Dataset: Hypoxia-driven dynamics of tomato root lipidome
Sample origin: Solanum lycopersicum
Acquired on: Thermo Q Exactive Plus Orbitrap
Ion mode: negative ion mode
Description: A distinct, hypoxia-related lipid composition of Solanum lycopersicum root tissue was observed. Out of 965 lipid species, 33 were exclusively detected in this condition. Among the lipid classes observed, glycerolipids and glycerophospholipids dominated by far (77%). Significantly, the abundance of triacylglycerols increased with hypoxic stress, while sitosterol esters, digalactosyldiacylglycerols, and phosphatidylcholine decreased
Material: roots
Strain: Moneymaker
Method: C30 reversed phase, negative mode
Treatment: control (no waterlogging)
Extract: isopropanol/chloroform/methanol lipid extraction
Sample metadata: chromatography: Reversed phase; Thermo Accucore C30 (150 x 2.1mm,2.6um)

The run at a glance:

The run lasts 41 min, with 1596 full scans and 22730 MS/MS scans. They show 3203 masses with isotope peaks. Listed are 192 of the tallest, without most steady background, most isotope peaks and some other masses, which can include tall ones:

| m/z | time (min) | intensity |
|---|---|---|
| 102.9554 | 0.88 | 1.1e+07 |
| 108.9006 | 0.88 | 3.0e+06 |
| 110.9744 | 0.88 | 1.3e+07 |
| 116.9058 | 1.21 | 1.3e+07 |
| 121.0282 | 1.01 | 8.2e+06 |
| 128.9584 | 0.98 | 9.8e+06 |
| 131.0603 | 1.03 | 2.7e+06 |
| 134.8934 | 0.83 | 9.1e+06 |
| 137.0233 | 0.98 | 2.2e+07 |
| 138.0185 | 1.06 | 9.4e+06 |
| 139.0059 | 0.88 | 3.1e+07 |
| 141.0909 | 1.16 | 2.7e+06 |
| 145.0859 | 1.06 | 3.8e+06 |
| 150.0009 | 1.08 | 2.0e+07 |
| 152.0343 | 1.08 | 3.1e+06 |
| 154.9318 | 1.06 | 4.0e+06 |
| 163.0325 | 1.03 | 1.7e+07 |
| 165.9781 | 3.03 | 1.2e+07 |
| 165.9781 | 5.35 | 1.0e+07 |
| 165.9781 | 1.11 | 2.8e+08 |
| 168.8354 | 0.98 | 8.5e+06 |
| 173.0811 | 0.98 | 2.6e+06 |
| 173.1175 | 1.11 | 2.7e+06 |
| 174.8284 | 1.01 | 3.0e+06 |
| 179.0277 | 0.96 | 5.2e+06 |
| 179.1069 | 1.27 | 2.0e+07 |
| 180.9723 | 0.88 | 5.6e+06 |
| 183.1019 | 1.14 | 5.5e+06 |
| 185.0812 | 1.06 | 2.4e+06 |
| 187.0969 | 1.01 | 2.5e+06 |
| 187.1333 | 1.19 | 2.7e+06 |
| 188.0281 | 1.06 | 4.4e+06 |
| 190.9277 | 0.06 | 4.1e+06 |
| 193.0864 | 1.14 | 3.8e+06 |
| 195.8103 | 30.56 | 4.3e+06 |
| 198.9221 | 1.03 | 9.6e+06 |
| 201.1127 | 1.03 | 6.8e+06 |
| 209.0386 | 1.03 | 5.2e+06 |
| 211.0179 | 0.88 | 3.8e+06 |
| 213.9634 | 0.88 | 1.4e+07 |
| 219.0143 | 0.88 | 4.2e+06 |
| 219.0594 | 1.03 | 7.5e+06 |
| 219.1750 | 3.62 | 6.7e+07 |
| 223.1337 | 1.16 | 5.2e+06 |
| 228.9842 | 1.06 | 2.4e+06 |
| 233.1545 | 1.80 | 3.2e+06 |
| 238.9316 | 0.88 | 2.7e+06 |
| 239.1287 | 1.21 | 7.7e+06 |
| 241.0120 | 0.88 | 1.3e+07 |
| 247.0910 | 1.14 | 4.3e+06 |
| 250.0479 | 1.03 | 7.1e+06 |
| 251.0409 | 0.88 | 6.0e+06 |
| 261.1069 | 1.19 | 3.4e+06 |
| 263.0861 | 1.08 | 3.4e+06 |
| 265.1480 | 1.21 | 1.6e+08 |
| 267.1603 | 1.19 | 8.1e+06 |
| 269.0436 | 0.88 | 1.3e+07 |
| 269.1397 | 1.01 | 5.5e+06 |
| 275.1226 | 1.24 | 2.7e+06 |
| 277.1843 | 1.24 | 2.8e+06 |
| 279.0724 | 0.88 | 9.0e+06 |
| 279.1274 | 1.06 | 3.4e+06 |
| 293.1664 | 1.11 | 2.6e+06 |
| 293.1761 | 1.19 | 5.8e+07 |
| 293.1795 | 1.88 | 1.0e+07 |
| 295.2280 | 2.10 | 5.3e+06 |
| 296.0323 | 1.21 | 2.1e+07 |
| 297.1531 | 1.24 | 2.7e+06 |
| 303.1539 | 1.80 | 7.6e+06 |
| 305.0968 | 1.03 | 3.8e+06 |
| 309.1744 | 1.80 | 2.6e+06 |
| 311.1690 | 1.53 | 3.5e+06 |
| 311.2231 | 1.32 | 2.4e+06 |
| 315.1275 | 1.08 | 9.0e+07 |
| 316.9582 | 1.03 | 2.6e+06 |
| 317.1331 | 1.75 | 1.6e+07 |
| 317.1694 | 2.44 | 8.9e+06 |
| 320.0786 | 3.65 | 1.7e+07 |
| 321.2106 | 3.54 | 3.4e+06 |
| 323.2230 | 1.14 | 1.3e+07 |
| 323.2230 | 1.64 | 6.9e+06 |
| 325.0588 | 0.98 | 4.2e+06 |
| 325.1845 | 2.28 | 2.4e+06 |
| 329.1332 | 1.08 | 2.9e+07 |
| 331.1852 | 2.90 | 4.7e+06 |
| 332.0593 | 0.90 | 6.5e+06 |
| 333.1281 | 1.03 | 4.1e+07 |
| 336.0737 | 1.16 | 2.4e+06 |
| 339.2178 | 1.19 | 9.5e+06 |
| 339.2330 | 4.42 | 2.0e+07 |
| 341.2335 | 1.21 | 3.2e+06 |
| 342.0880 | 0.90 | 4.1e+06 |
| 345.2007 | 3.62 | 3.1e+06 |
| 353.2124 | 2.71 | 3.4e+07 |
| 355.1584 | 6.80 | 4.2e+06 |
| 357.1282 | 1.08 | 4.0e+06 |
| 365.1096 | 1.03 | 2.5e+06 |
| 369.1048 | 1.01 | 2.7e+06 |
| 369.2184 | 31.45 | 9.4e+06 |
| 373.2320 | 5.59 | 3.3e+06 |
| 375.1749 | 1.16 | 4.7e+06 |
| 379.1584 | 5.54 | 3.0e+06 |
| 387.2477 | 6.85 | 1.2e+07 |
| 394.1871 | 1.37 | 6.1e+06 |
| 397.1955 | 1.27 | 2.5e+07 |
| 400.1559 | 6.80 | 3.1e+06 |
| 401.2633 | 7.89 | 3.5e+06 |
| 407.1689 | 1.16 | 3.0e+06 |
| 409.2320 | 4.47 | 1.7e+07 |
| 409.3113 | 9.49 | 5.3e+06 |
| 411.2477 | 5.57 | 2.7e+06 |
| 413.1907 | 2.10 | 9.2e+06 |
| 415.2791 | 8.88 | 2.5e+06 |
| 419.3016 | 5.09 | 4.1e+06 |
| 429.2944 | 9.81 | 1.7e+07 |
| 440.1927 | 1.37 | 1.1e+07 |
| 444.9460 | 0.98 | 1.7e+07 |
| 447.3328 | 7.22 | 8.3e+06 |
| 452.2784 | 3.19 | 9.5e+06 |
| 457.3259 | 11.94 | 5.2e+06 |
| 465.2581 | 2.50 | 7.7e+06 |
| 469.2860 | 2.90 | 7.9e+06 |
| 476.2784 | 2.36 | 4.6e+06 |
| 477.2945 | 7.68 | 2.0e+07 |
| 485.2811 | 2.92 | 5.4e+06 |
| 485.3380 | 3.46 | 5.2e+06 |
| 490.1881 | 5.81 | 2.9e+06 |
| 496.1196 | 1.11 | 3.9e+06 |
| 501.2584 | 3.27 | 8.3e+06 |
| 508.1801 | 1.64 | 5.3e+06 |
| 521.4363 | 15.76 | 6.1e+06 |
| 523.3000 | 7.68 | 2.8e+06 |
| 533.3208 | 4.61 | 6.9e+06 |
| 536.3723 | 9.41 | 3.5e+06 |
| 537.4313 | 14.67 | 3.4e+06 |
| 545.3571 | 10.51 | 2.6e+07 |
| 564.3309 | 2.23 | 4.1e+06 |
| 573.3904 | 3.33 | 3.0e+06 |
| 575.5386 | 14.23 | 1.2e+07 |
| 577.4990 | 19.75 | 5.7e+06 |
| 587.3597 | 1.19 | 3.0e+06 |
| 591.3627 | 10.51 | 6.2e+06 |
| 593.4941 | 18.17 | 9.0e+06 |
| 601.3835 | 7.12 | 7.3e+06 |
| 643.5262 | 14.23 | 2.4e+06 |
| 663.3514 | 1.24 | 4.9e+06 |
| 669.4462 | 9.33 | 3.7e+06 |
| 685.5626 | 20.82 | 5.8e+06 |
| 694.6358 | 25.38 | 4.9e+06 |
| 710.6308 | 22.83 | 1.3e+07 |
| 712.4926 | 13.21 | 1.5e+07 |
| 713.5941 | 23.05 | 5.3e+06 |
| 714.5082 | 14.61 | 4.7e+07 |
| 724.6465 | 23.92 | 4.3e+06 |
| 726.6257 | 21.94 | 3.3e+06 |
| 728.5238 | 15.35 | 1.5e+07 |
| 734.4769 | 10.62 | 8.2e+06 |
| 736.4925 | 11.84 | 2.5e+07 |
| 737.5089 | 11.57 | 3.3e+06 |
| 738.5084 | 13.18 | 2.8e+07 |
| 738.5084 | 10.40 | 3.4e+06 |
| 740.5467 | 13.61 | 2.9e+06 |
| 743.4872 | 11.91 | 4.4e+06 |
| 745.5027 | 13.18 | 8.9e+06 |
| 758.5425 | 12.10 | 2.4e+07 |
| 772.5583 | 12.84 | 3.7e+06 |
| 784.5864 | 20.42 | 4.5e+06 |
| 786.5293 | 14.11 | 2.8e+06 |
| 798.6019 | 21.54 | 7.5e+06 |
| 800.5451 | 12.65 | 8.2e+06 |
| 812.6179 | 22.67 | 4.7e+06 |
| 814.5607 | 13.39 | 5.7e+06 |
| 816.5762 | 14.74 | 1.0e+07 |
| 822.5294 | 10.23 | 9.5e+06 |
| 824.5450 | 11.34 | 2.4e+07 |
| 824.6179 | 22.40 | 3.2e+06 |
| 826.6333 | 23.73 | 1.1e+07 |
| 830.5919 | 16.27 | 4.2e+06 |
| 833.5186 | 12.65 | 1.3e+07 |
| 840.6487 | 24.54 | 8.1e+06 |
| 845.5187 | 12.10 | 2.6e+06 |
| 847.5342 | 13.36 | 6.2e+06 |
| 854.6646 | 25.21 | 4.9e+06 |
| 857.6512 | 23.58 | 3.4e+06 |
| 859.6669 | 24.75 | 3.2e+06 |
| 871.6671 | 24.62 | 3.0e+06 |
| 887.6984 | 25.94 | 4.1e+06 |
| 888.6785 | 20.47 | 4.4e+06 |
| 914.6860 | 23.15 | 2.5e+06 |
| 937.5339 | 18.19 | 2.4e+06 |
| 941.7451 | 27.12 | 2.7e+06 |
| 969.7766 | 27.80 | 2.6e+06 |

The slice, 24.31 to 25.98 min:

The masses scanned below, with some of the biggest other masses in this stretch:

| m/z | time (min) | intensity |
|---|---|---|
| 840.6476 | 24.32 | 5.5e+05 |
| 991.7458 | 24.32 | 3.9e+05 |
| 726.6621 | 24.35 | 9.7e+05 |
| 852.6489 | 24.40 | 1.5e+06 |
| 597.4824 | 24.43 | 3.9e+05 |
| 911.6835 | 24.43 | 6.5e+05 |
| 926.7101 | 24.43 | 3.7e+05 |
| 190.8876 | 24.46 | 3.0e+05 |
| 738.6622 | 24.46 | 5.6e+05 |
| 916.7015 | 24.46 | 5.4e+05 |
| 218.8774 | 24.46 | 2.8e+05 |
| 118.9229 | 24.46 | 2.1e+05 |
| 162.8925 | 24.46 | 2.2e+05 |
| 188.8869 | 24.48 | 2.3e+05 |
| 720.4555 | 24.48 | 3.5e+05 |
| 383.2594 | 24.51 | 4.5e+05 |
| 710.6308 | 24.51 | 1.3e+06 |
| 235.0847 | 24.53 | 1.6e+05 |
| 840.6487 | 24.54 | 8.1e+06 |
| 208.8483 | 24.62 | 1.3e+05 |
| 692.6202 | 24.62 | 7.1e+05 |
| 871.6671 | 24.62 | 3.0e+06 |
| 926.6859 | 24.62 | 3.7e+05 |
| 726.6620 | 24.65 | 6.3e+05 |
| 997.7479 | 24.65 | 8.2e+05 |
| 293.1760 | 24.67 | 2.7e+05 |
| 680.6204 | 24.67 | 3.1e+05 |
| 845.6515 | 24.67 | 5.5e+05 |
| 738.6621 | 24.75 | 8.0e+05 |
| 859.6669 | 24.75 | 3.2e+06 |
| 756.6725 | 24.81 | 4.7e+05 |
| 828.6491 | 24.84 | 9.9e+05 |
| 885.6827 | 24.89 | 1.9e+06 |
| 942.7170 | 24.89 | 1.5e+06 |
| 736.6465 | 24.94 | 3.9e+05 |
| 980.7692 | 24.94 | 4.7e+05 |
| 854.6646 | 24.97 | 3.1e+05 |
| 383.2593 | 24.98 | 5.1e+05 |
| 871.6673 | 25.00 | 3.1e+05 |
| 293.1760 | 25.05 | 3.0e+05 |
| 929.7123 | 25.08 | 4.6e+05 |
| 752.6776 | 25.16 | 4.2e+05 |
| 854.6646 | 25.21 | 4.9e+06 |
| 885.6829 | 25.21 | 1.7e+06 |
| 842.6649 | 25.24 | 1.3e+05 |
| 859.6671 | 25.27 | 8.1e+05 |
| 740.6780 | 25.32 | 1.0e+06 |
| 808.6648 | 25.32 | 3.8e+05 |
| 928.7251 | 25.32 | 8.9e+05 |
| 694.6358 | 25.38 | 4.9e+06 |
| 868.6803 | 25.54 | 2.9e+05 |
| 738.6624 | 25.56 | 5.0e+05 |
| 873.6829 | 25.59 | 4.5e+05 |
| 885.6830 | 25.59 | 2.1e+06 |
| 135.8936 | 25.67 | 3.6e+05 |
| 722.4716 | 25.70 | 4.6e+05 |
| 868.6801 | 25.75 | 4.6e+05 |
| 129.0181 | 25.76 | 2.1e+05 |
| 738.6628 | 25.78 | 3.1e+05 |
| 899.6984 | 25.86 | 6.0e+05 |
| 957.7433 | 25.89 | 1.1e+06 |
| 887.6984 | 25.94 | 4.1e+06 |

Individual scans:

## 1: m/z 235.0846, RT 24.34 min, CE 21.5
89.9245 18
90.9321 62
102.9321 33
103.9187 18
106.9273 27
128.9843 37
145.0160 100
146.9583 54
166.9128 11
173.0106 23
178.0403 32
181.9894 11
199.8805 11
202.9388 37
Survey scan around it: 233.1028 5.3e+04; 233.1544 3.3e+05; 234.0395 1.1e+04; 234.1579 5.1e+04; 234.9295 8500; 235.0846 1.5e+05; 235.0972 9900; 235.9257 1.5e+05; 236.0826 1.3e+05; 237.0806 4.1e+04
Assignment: Likely inorganic or metal-containing ion. This scan alone may not settle the call.

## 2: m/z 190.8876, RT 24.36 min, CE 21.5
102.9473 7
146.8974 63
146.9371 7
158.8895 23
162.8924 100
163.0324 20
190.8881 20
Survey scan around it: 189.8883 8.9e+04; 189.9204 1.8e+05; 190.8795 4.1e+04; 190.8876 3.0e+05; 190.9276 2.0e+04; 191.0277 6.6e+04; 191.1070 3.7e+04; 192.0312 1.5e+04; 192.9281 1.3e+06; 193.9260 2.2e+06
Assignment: Likely inorganic or metal-containing ion.

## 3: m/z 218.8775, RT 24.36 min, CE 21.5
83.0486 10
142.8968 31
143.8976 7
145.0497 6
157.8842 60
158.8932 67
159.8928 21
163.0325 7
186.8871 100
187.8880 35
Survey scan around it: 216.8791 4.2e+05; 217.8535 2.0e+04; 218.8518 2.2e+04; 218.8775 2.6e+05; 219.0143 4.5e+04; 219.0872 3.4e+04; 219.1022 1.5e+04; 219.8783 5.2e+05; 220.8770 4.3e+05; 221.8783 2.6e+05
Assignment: Likely inorganic or metal-containing ion.

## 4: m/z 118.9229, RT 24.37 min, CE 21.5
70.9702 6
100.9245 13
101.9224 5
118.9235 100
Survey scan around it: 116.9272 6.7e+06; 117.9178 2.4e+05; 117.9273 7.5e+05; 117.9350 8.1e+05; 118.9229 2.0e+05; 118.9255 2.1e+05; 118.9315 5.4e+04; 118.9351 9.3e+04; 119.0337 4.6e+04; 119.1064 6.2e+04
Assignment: Likely inorganic or metal-containing ion. The spectrum may be mixed.

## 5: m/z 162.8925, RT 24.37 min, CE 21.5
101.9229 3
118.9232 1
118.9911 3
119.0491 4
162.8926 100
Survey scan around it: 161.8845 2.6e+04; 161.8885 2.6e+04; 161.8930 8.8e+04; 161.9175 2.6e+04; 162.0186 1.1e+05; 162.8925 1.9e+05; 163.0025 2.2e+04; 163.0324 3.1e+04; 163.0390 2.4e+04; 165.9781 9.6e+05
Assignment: Likely inorganic or metal-containing ion. This scan alone may not settle the call.

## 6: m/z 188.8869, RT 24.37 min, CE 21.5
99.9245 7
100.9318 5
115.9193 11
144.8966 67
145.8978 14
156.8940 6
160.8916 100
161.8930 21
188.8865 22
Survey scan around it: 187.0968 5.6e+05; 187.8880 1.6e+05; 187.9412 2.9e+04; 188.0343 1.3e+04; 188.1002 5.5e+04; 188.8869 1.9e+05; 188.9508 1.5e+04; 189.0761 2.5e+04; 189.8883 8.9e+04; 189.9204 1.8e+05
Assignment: Likely inorganic or metal-containing ion.

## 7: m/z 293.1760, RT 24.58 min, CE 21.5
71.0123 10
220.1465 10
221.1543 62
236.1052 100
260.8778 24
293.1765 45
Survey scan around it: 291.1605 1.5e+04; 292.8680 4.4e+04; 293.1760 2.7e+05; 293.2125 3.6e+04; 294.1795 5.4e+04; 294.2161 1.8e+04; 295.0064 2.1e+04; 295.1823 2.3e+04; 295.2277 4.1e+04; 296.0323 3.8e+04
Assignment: Ion C17H25O4-, likely [M-H]- of C17H26O4; structure open.
Structure candidates for C17H26O4 [M-H]-, most likely first:
CC(C)(C)C1=CC(O)(CCC(=O)O)C=C(C(C)(C)C)C1=O, p=0.37
CCOC(=O)C1=CC(O)(C(C)(C)C)C(=O)C(C(C)(C)C)=C1, p=0.04
(3,5-ditert-butyl-4-hydroxyphenyl) 3-hydroxypropanoate, CC(C)(C)c1cc(OC(=O)CCO)cc(C(C)(C)C)c1O, p=0.04
something else, p=0.55
Peak formulas, by exact mass:
220.1465: C14H20O2-•
221.1543: C14H21O2-
236.1052: C13H16O4-•
293.1765: C17H25O4- precursor

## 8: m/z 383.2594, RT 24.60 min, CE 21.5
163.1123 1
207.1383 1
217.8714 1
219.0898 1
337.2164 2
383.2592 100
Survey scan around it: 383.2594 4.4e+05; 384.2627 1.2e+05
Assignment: The ion is C25H35O3-.
Peak formulas, by exact mass:
163.1123: C11H15O-
207.1383: C13H19O2-
337.2164: C23H29O2-
383.2592: C25H35O3- precursor

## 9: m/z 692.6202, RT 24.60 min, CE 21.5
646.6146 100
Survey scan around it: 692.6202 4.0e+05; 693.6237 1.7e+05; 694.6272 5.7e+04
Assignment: The ion is C43H82NO5-. Likely class: Sphingolipids.
Peak formulas, by exact mass:
646.6146: C42H80NO3-

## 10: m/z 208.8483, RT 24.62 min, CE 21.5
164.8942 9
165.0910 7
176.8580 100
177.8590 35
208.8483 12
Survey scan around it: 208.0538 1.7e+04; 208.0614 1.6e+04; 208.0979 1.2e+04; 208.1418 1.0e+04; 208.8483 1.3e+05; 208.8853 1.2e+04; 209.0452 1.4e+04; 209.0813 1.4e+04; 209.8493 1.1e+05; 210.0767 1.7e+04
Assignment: Likely inorganic or metal-containing ion.

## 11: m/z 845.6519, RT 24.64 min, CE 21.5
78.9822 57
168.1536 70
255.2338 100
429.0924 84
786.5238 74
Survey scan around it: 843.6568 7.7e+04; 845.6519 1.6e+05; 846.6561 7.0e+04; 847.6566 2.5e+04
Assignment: [M+HCOO]- of C50H88O7; a weak lead is CCCCCCCCCCCCCCCC(=O)OCC1OC(OC2CCC3(C)C(=CCC4C3CCC3(C)C(C(C)CCC(C)C(C)C)CCC43)C2)C(O)C(O)C1O or something close to it.

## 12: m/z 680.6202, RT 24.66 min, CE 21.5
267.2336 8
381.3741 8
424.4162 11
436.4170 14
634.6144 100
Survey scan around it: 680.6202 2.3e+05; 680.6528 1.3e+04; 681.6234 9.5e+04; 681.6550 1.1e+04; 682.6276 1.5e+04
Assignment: The ion is C42H82NO5-.
Peak formulas, by exact mass:
267.2336: C17H31O2-
381.3741: C25H49O2-
424.4162: C27H54NO2-
436.4170: C28H54NO2-
634.6144: C41H80NO3-

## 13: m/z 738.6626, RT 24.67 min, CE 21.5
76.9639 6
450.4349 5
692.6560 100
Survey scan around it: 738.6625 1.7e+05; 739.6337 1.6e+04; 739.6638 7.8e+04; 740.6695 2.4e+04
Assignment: The ion is C45H88NO6-. Likely class: Sphingolipids.
Peak formulas, by exact mass:
692.6560: C44H86NO4-

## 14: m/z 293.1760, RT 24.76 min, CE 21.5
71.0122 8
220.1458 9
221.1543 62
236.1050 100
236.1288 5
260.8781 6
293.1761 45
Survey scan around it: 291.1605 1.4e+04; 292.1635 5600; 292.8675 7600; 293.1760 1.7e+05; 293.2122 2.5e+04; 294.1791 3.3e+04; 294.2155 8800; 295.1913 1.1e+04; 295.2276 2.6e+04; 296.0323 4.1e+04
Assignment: Ion C17H25O4-, likely [M-H]- of C17H26O4; structure open.
Structure candidates for C17H26O4 [M-H]-, most likely first:
CC(C)(C)C1=CC(O)(CCC(=O)O)C=C(C(C)(C)C)C1=O, p=0.37
CCOC(=O)C1=CC(O)(C(C)(C)C)C(=O)C(C(C)(C)C)=C1, p=0.04
(3,5-ditert-butyl-4-hydroxyphenyl) 3-hydroxypropanoate, CC(C)(C)c1cc(OC(=O)CCO)cc(C(C)(C)C)c1O, p=0.04
something else, p=0.55
Peak formulas, by exact mass:
221.1543: C14H21O2-
236.1050: C13H16O4-•
293.1761: C17H25O4- precursor

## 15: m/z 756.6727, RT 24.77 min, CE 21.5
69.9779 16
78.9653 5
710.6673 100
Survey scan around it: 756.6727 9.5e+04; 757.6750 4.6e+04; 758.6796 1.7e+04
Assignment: The ion is C45H90NO7-.
Peak formulas, by exact mass:
710.6673: C44H88NO5-

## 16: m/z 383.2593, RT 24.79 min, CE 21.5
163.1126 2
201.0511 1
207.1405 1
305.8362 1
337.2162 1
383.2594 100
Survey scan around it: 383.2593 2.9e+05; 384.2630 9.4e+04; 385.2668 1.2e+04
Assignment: The ion is C25H35O3-.
Structure candidates for C25H36O3 [M-H]-, most likely first:
CCOC(c1cc(C)cc(C(C)(C)C)c1O)c1cc(C)cc(C(C)(C)C)c1O, p=0.14
something else, p=0.86
Peak formulas, by exact mass:
163.1126: C11H15O-
337.2162: C23H29O2-
383.2594: C25H35O3- precursor

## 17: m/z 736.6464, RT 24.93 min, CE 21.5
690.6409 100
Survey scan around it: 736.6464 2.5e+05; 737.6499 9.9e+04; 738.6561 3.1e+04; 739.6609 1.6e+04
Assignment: The ion is C45H86NO6-.
Peak formulas, by exact mass:
690.6409: C44H84NO4-

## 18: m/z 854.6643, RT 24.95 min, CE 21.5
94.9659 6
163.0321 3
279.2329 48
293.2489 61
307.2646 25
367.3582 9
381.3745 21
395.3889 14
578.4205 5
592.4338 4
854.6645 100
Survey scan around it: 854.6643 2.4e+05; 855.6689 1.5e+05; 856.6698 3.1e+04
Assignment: phosphatidylethanolamine; PE 44:2; C49H94NO8P; [M-H]-.
Peak formulas, by exact mass:
279.2329: C18H31O2-
293.2489: C19H33O2-
307.2646: C20H35O2-
367.3582: C24H47O2-
381.3745: C25H49O2-
395.3889: C26H51O2-
578.4205: C30H61NO7P-
592.4338: C31H63NO7P-
854.6645: C49H93NO8P- precursor

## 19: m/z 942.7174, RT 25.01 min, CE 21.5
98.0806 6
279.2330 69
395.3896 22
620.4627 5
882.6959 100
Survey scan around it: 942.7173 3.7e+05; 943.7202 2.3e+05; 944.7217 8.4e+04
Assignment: [M+HCOO]- of PC 18:2_26:0, C52H100NO8P (rule-based lipid annotation).
Peak formulas, by exact mass:
279.2330: C18H31O2-
395.3896: C26H51O2-
882.6959: C51H97NO8P-

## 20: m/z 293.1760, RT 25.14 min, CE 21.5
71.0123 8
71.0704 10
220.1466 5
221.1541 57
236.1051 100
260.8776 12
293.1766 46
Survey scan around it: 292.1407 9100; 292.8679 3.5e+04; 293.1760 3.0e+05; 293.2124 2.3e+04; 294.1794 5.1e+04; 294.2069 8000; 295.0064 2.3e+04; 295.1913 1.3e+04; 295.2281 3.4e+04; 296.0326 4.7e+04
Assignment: Ion C17H25O4-, likely [M-H]- of C17H26O4; structure open.
Structure candidates for C17H26O4 [M-H]-, most likely first:
CC(C)(C)C1=CC(O)(CCC(=O)O)C=C(C(C)(C)C)C1=O, p=0.37
CCOC(=O)C1=CC(O)(C(C)(C)C)C(=O)C(C(C)(C)C)=C1, p=0.04
(3,5-ditert-butyl-4-hydroxyphenyl) 3-hydroxypropanoate, CC(C)(C)c1cc(OC(=O)CCO)cc(C(C)(C)C)c1O, p=0.04
something else, p=0.55
Peak formulas, by exact mass:
221.1541: C14H21O2-
236.1051: C13H16O4-•
293.1766: C17H25O4- precursor

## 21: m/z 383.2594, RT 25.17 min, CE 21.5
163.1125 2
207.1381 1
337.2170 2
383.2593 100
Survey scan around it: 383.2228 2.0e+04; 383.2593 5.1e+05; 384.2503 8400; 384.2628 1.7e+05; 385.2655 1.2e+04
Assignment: Ion C25H35O3-, likely [M-H]- of C25H36O3; structure open. Likely class: Benzene and substituted derivatives.
Peak formulas, by exact mass:
163.1125: C11H15O-
207.1381: C13H19O2-
337.2170: C23H29O2-
383.2593: C25H35O3- precursor

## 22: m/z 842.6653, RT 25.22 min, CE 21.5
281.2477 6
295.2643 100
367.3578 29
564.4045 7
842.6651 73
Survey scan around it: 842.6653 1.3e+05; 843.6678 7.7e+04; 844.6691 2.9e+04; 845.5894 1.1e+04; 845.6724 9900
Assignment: Ion C48H93NO8P-, likely [M-H]- of C48H94NO8P; structure open. Likely class: Glycerophospholipids.
Peak formulas, by exact mass:
281.2477: C18H33O2-
295.2643: C19H35O2-
367.3578: C24H47O2-
564.4045: C29H59NO7P-
842.6651: C48H93NO8P- precursor

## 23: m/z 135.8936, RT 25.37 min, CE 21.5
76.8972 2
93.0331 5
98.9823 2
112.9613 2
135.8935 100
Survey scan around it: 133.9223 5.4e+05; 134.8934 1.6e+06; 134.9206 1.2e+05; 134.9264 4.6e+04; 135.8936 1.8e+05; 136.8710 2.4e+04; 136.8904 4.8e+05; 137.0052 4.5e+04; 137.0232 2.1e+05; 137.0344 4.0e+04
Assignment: Likely inorganic or metal-containing ion.

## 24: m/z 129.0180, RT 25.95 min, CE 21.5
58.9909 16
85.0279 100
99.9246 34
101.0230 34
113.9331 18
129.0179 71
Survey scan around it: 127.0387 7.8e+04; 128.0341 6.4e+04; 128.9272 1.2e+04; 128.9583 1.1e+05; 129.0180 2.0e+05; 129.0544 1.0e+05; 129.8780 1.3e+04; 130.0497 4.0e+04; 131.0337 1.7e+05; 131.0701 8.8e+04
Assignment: Likely inorganic or metal-containing ion. This scan alone may not settle the call. The spectrum may be mixed.

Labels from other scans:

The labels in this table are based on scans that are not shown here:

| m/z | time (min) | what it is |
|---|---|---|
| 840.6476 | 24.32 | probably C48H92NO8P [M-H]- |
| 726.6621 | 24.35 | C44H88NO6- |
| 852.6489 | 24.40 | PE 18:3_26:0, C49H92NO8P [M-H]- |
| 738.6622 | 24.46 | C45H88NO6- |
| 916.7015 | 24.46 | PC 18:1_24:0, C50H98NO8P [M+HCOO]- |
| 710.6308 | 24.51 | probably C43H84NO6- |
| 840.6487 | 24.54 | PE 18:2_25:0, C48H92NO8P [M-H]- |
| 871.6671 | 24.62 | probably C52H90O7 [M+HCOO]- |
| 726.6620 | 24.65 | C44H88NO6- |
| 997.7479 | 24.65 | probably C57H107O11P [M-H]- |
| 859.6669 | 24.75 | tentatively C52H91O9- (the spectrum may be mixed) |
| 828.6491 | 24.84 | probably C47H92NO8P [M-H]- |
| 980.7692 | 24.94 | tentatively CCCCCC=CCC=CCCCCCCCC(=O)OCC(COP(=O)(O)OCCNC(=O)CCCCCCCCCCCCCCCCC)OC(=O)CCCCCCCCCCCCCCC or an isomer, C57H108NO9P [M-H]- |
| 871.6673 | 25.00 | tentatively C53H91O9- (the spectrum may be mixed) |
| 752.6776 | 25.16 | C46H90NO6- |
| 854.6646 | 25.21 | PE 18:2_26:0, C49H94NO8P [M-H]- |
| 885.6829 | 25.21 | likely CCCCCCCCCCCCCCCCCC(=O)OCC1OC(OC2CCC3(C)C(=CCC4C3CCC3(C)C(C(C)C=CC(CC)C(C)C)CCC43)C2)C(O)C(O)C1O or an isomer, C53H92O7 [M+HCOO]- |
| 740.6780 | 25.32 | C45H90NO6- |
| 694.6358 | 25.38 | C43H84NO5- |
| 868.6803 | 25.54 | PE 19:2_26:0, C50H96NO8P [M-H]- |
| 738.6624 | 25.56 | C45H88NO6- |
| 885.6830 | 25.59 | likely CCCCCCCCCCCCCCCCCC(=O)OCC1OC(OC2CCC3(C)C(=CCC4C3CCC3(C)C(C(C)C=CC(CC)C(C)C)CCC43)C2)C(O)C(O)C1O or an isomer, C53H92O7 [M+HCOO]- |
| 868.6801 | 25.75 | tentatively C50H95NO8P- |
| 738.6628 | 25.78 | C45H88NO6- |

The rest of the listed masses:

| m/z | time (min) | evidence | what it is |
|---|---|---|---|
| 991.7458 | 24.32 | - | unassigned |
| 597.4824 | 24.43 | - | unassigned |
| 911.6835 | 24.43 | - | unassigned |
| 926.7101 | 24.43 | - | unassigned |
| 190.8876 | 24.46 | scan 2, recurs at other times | probably an inorganic or metal-containing ion (perhaps background, or a peak's tail) |
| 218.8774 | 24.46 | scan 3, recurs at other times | probably an inorganic or metal-containing ion (perhaps background, or a peak's tail) |
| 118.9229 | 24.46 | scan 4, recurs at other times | probably an inorganic or metal-containing ion (perhaps background, or a peak's tail) |
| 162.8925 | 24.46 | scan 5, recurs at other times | probably an inorganic or metal-containing ion (perhaps background, or a peak's tail) |
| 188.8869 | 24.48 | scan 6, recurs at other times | probably an inorganic or metal-containing ion (perhaps background, or a peak's tail) |
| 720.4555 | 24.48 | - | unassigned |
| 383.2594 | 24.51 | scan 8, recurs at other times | C25H35O3- (perhaps background, or a peak's tail) |
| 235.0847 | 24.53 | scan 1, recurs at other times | probably an inorganic or metal-containing ion (perhaps background, or a peak's tail) |
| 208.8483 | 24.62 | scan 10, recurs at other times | probably an inorganic or metal-containing ion (perhaps background, or a peak's tail) |
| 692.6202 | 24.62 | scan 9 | C43H82NO5- |
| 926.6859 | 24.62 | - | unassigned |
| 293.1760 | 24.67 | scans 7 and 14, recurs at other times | probably C17H26O4 [M-H]- (perhaps background, or a peak's tail) |
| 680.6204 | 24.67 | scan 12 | C42H82NO5- |
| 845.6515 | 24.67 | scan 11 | tentatively CCCCCCCCCCCCCCCC(=O)OCC1OC(OC2CCC3(C)C(=CCC4C3CCC3(C)C(C(C)CCC(C)C(C)C)CCC43)C2)C(O)C(O)C1O or an isomer, C50H88O7 [M+HCOO]- |
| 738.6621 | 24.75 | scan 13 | C45H88NO6- |
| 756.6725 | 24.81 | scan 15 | C45H90NO7- |
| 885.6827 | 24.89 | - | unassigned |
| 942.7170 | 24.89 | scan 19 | PC 18:2_26:0, C52H100NO8P [M+HCOO]- |
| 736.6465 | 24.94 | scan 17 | C45H86NO6- |
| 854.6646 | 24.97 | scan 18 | PE 44:2, C49H94NO8P [M-H]- |
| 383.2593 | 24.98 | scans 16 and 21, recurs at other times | probably C25H36O3 [M-H]- (perhaps background, or a peak's tail) |
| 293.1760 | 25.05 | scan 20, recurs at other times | probably C17H26O4 [M-H]- (perhaps background, or a peak's tail) |
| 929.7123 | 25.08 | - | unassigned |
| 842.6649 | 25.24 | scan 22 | probably C48H94NO8P [M-H]- |
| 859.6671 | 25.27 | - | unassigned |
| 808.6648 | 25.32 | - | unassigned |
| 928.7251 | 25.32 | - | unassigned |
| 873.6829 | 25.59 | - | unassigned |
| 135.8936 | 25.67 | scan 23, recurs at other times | probably an inorganic or metal-containing ion (perhaps background, or a peak's tail) |
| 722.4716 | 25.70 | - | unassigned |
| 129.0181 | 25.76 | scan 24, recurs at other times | probably an inorganic or metal-containing ion (perhaps background, or a peak's tail) |
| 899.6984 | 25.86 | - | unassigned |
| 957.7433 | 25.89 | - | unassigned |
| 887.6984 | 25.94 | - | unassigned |